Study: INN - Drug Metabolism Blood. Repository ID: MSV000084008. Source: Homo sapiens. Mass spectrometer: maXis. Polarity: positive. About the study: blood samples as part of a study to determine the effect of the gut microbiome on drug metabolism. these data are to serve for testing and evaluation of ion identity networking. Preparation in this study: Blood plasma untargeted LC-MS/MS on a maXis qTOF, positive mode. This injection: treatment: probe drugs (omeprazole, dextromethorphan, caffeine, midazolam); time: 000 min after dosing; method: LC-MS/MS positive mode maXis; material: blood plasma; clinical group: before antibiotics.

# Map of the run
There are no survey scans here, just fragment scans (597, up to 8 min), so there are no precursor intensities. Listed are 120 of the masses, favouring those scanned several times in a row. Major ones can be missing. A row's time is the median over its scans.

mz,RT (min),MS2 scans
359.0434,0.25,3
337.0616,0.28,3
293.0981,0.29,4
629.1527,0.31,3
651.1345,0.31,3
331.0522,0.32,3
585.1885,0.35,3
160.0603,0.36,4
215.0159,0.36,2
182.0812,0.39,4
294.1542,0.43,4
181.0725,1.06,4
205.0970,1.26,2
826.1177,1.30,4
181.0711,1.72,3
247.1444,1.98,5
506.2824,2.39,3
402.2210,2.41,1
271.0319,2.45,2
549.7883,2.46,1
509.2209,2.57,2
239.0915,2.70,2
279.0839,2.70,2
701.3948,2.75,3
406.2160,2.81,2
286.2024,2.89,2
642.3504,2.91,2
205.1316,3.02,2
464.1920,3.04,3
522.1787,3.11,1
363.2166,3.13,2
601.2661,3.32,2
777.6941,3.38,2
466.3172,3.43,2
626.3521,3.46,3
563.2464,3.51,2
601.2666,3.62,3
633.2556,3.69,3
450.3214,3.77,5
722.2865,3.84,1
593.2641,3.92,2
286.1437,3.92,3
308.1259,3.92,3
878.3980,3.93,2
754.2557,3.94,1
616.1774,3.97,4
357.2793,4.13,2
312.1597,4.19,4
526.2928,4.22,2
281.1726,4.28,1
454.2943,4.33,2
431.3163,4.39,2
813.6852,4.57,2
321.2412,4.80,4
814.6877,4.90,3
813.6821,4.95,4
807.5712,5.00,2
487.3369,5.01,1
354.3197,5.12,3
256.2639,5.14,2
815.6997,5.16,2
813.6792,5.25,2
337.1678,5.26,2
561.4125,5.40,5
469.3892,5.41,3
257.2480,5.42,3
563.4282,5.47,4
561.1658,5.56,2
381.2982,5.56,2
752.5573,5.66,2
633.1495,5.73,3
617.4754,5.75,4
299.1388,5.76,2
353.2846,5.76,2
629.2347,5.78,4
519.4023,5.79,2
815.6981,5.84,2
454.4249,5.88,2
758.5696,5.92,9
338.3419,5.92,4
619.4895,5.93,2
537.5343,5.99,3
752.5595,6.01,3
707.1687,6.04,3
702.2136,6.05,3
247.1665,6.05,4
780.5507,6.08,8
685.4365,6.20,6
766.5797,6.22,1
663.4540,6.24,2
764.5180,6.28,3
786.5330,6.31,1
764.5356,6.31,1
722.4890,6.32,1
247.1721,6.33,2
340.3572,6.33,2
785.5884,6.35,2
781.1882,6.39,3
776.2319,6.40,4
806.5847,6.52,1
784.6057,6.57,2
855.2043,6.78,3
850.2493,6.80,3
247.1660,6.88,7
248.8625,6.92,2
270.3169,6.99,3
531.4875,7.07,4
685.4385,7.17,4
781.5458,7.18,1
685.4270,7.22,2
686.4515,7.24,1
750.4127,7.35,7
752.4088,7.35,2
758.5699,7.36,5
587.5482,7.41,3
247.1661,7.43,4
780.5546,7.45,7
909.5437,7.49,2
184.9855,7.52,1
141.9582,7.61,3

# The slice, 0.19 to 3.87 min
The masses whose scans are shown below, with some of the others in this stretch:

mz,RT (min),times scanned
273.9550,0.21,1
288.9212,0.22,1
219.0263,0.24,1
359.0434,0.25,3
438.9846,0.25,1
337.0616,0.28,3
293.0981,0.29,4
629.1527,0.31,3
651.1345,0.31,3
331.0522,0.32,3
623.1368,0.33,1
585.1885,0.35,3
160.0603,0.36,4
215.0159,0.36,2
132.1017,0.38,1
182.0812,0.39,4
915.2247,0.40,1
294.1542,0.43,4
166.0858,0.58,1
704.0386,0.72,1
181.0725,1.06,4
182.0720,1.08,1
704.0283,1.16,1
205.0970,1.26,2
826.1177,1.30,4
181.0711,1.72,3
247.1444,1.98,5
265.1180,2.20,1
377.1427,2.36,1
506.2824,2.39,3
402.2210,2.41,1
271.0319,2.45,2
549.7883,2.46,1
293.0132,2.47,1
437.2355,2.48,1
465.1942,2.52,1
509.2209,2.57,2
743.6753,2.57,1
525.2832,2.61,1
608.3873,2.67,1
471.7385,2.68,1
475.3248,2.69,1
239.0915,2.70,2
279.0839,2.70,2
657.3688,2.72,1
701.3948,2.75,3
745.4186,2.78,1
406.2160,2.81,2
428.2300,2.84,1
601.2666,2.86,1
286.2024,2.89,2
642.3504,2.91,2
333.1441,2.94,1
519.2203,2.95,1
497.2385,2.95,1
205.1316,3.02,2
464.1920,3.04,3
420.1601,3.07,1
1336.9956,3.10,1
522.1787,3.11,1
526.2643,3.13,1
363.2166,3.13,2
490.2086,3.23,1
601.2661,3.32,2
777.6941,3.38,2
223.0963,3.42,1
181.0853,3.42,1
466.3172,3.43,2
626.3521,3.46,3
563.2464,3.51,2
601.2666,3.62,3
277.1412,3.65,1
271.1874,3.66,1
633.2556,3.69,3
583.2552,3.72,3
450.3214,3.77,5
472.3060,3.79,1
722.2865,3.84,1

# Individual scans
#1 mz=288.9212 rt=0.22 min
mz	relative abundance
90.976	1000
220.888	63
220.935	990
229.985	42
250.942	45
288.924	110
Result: Reads as inorganic or metal-containing ion. This scan alone may not settle the call.

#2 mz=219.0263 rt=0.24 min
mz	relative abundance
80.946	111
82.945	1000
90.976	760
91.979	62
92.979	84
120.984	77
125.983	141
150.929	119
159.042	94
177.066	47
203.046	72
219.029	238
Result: Reads as inorganic or metal-containing ion. This scan alone may not settle the call.

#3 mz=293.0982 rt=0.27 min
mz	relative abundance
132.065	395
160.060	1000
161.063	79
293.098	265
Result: [M+H]+, C10H16N2O8, O=C(O)CN(CCN(CC(=O)O)CC(=O)O)CC(=O)O, EDTA [level 2].
Peaks:
293.098: precursor
160.060: C6H10NO4+ (piece *CCN(CC(=O)O)CC(=O)O)
132.065: C5H10NO3+

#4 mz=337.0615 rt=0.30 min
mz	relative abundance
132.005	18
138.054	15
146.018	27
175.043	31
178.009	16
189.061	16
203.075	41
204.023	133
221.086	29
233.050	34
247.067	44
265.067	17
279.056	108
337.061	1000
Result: Elutes with scan 3, and together they fit one molecule, C10H16N2O8, as [M+H]+ there and [M+2Na-H]+ here. From this scan alone: Ranked ion formulas (unconfirmed): C13H13N4O5S+ 0.12.

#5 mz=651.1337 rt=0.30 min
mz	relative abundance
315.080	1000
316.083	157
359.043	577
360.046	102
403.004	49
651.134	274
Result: Ranked ion formulas (unconfirmed): C30H28NaO15+ 0.14.

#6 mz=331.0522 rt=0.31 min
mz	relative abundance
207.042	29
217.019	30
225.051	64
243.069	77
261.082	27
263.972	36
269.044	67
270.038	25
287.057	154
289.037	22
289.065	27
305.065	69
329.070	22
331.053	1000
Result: Appears at about the same time as scan 3, and together they fit one molecule, C10H16N2O8, as [M+H]+ there and [M+K]+ here. So this ion is probably C10H16KN2O8+.

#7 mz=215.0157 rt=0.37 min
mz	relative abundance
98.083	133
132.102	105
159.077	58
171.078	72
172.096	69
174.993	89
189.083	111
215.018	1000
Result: Tentative composition C6H8NaO7+. This scan alone may not settle the call.

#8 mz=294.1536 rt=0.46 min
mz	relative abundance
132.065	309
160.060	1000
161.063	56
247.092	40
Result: Likely formula C12H23NO7 ([M+H]+, ion C12H24NO7+). Class: Carboxylic acids and derivatives.
Peaks:
160.060: C6H10NO4+
132.065: C5H10NO3+

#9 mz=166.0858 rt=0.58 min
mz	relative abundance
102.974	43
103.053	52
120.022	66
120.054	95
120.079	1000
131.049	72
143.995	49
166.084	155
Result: Likely Phenylalanine, NC(Cc1ccccc1)C(=O)O (C9H11NO2, [M+H]+).
Structure candidates for C9H11NO2 [M+H]+, most likely first:
Phenylalanine, NC(Cc1ccccc1)C(=O)O: 74%
something else: 26%
Peaks:
131.049: C9H7O+ (loss of H2O + NH3)
120.079: C8H10N+ phenylalanine immonium
103.053: C8H7+ (loss of CH5NO2)

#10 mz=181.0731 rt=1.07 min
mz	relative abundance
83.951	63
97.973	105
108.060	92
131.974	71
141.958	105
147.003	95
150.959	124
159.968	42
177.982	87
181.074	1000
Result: Composition C7H9N4O2+; not identified further. This scan alone may not settle the call.

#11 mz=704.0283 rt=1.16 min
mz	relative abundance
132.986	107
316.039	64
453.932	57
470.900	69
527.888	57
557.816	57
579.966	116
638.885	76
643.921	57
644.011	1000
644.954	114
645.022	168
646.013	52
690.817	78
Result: Mass differences fit C3H9N to 644.954, C2H4O2 to 644.011.

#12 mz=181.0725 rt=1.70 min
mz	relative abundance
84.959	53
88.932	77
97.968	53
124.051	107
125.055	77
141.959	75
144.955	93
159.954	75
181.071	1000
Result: Composition C7H9N4O2+; not identified further. This scan alone may not settle the call.

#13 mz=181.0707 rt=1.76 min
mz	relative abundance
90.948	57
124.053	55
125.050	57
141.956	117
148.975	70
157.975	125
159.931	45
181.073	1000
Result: Tentative composition C7H9N4O2+. This scan alone may not settle the call.

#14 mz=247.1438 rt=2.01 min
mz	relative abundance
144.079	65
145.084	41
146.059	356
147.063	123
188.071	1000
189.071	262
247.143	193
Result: Composition C14H19N2O2+; not identified further. This scan alone may not settle the call.
Peaks:
247.143: precursor
188.071: C11H10NO2+ (loss of C3H9N)
146.059: C9H8NO+

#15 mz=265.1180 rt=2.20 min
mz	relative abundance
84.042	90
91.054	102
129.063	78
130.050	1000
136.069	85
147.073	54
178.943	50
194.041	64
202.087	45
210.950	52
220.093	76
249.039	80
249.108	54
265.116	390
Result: Tentatively Phenylacetylglutamine, NC(=O)CCC(NC(=O)Cc1ccccc1)C(=O)O or a related isomer (C13H16N2O4, [M+H]+). Class: Carboxylic acids and derivatives. This scan alone may not settle the call.
Structure candidates for C13H16N2O4 [M+H]+, most likely first:
Phenylacetylglutamine, NC(=O)CCC(NC(=O)Cc1ccccc1)C(=O)O: 27%
something else: 73%
Peaks:
265.116: precursor
202.087: C12H12NO2+ (loss of CH5NO2)
130.050: C5H8NO3+
91.054: C7H7+

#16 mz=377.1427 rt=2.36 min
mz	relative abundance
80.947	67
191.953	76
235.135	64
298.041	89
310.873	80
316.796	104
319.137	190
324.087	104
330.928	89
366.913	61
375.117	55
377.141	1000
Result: Tentative composition C17H21N4O6+. This scan alone may not settle the call.

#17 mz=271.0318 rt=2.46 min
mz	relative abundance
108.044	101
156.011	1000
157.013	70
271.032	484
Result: Neutral formula C9H10N4O2S2 ([M+H]+); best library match sulfamethizole, SMILES Cc1nnc(NS(=O)(=O)c2ccc(N)cc2)s1. Belongs to Benzene and substituted derivatives.
Peaks:
271.032: precursor
156.011: C6H6NO2S+ (piece *S(=O)(=O)c1ccc(N)cc1)
108.044: C6H6NO+

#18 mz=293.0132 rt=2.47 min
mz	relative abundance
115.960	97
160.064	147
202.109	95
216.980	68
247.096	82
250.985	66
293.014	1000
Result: Elutes with scan 17, and together they fit one molecule, C9H10N4O2S2, as [M+H]+ there and [M+Na]+ here. Likely sulfamethizole, Cc1nnc(NS(=O)(=O)c2ccc(N)cc2)s1 (C9H10N4O2S2, [M+Na]+). This ion alone may not settle the call.
Peaks:
293.014: precursor
115.960: CH3NNaS2+

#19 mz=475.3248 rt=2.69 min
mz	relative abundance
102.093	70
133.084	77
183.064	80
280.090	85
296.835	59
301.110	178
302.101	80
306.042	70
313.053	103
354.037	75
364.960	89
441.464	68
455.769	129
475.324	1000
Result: Composition C24H44N4NaO4+; not identified further. This ion alone may not settle the call.

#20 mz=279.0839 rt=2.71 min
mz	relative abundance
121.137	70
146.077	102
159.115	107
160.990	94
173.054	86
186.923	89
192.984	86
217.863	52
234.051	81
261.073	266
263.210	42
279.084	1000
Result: Tentative composition C12H16NaO6+. This scan alone may not settle the call.

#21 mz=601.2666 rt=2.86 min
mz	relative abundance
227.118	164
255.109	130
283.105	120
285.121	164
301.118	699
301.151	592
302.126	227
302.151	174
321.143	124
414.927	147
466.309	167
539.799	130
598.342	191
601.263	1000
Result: Likely formula C33H36N4O7 ([M+H]+, ion C33H37N4O7+). Class: Tetrapyrroles and derivatives. This scan alone may not settle the call.
Peaks:
601.263: precursor
301.118: C16H17N2O4+
255.109: C10H15N4O4+
227.118: C14H15N2O+

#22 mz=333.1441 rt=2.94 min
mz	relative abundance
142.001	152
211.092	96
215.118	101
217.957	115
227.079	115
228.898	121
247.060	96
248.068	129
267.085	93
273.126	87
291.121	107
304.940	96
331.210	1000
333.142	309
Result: Composition C17H21N2O5+; not identified further. This scan alone may not settle the call. Some main peaks are unassigned, so the spectrum may be mixed.

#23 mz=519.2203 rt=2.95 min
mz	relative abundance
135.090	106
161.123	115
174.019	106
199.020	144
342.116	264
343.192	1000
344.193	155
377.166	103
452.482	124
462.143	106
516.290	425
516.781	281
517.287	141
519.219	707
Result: Tentative composition C25H36NaO10+.

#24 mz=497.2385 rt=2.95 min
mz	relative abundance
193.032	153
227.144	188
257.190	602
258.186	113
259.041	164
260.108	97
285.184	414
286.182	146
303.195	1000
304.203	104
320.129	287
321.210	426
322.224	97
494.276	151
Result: Tentative composition C25H37O10+. This scan alone may not settle the call.
Peaks:
321.210: C19H29O4+
303.195: C19H27O3+
285.184: C19H25O2+
257.190: C18H25O+
227.144: C16H19O+
193.032: C6H9O7+

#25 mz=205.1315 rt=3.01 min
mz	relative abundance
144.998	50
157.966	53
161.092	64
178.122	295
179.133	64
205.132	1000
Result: Composition C10H18N2NaO+; not identified further. This scan alone may not settle the call.
Peaks:
205.132: precursor
178.122: C9H17NNaO+ (loss of HCN)
161.092: C9H14NaO+ (loss of CH4N2)

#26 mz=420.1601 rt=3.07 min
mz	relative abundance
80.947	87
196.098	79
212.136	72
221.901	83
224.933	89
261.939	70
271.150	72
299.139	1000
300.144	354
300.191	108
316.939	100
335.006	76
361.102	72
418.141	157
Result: Likely formula C20H25N3O5S ([M+H]+, ion C20H26N3O5S+). This scan alone may not settle the call.

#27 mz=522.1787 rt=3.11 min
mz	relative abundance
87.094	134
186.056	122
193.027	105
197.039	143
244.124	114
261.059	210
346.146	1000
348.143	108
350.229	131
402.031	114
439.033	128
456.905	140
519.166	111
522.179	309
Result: Mass differences fit C6H8O6 to 346.146. Ranked ion formulas (unconfirmed): C25H32NO9S+ 0.09.

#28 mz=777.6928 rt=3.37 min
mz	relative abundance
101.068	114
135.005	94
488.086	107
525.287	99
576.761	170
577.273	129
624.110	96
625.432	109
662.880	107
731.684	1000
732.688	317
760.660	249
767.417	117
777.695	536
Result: Composition C47H94NaO6+; not identified further. This scan alone may not settle the call.

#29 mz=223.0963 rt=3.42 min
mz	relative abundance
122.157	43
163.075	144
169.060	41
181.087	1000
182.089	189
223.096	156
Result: Composition C12H15O4+; not identified further.
Peaks:
223.096: precursor
181.087: C10H13O3+ (loss of C2H2O)
163.075: C10H11O2+ (loss of C2H4O2)

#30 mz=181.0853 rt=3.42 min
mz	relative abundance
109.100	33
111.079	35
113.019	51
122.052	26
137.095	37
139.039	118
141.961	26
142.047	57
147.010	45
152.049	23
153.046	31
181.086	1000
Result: Composition C10H13O3+; not identified further. This scan alone may not settle the call.

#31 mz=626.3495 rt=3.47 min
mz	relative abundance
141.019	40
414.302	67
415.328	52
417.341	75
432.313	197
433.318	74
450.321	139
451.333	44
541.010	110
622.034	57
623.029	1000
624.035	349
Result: Tentative composition C32H52NO11+. This scan alone may not settle the call. Some main peaks are unassigned, so the spectrum may be mixed.

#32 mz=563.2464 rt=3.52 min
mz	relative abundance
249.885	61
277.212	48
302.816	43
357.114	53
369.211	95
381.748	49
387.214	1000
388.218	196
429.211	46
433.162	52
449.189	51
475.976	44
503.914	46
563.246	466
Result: Tentative composition C27H40NaO11+.
Peaks:
563.246: precursor
387.214: C21H32NaO5+
369.211: C16H33O9+
277.212: C16H30NaO2+

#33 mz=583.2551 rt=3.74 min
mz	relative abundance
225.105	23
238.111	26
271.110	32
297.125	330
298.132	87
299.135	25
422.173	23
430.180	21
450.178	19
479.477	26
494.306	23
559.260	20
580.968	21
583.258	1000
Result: Likely formula C33H34N4O6 ([M+H]+, ion C33H35N4O6+).
Structure candidates for C33H34N4O6 [M+H]+, most likely first:
C=CC1=C(C)C(=O)NC1=Cc1[nH]c(Cc2[nH]c3c(c2CCC(=O)O)C(C)C2=C(C=C)C(=O)NC2=C3)c(CCC(=O)O)c1C: 12%
something else: 88%
Peaks:
583.258: precursor
450.178: C28H24N3O3+

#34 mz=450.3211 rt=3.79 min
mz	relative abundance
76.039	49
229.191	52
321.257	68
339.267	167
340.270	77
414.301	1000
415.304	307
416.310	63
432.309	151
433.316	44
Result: Formula C26H43NO5, ion [M+H]+. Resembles Glycoursodeoxycholic acid (CC(CCC(=O)NCC(=O)O)C1CCC2C3C(O)CC4CC(O)CCC4(C)C3CCC12C) but not peak for peak; possibly an isomer. Ambiguous: Glycohyodeoxycholic acid (CC(CCC(=O)NCC(=O)O)C1CCC2C3CC(O)C4CC(O)CCC4(C)C3CCC12C) fits too.
Peaks:
432.309: C26H42NO4+ (loss of H2O)
414.301: C26H40NO3+ (loss of 2 H2O)
339.267: C24H35O+
321.257: C24H33+
76.039: C2H6NO2+

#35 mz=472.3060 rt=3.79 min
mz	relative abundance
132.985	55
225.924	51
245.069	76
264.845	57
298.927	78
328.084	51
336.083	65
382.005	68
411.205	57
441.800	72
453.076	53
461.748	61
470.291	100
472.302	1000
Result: Comes out with scan 34, and together they fit one molecule, C26H43NO5, as [M+H]+ there and [M+Na]+ here. That would make the ion C26H43NNaO5+.

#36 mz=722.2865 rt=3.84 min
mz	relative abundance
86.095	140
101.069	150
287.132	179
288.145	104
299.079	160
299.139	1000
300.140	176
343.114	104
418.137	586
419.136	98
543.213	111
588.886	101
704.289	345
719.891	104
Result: Low-mass fragments fit 101.069 C4H9N2O+, 86.095 C5H12N+.

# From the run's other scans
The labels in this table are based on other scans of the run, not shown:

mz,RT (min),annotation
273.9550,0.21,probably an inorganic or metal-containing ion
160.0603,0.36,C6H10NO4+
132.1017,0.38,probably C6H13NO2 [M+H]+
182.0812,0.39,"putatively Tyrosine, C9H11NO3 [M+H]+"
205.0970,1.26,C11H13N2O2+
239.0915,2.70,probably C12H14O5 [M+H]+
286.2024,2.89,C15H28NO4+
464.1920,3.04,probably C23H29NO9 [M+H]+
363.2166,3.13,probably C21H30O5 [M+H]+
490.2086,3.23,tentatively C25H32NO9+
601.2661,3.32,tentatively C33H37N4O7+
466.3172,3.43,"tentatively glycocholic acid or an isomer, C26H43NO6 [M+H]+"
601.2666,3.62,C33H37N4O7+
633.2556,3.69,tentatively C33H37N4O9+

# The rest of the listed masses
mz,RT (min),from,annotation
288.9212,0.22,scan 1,probably an inorganic or metal-containing ion
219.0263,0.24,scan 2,probably an inorganic or metal-containing ion
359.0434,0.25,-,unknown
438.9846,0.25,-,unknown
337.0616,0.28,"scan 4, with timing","probably [M+2Na-H]+ of the molecule that gives 293.0981 (putatively EDTA), usually a lab contaminant"
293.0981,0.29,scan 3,"putatively EDTA, C10H16N2O8 [M+H]+, usually a lab contaminant"
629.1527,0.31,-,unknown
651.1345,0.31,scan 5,unknown
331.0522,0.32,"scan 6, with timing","probably [M+K]+ of the molecule that gives 293.0981 (putatively EDTA), usually a lab contaminant"
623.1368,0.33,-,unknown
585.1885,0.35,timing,"probably [2M+H]+ of the molecule that gives 293.0981 (putatively EDTA), usually a lab contaminant"
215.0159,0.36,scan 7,tentatively C6H8NaO7+
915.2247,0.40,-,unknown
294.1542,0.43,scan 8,probably C12H23NO7 [M+H]+
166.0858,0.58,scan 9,"likely Phenylalanine, C9H11NO2 [M+H]+"
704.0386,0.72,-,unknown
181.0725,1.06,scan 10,probably C7H9N4O2+
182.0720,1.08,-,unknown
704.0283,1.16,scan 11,unknown
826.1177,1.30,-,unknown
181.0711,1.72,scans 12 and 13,probably C7H9N4O2+
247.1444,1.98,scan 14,probably C14H19N2O2+
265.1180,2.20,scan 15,"tentatively Phenylacetylglutamine or an isomer, C13H16N2O4 [M+H]+"
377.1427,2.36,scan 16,tentatively C17H21N4O6+
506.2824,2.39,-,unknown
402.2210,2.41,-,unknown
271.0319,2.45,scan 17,"putatively sulfamethizole, C9H10N4O2S2 [M+H]+, often an added standard"
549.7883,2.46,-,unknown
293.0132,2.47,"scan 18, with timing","probably [M+Na]+ of the molecule that gives 271.0319 (putatively sulfamethizole), often an added standard"
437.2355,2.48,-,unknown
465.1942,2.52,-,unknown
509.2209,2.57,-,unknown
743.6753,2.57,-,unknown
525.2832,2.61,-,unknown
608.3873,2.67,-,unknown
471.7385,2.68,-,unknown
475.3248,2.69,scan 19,probably C24H44N4NaO4+
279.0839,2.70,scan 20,tentatively C12H16NaO6+
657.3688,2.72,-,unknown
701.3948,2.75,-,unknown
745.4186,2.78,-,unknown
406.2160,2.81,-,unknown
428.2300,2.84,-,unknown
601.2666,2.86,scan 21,probably C33H36N4O7 [M+H]+
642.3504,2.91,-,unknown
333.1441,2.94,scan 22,probably C17H21N2O5+ (the spectrum may be mixed)
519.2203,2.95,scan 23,tentatively C25H36NaO10+
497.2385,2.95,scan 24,tentatively C25H37O10+
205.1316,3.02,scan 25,probably C10H18N2NaO+
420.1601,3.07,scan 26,probably C20H25N3O5S [M+H]+
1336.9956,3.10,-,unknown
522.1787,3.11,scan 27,unknown
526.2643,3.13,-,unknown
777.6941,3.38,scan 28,probably C47H94NaO6+
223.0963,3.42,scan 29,C12H15O4+
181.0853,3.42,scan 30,probably C10H13O3+
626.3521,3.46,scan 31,tentatively C32H52NO11+ (the spectrum may be mixed)
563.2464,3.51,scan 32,tentatively C27H40NaO11+
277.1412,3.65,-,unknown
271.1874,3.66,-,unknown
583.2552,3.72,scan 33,probably C33H34N4O6 [M+H]+
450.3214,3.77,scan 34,"tentatively Glycoursodeoxycholic acid or an isomer, C26H43NO5 [M+H]+"
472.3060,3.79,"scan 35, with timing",probably [M+Na]+ of the molecule that gives 450.3214 (tentatively Glycoursodeoxycholic acid or an isomer)
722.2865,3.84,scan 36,unknown

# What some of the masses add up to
- At 0.29 min, 4 masses probably come from one molecule, putatively EDTA (C10H16N2O8), usually a lab contaminant: 293.0981 [M+H]+, 331.0522 [M+K]+, 337.0616 [M+2Na-H]+ and 585.1885 [2M+H]+.
- At 2.45 min, 2 masses probably come from one molecule, putatively sulfamethizole (C9H10N4O2S2), often an added standard: 271.0319 [M+H]+ and 293.0132 [M+Na]+.
- At 3.77 min, 2 masses probably come from one molecule, tentatively Glycoursodeoxycholic acid or an isomer (C26H43NO5): 450.3214 [M+H]+ and 472.3060 [M+Na]+.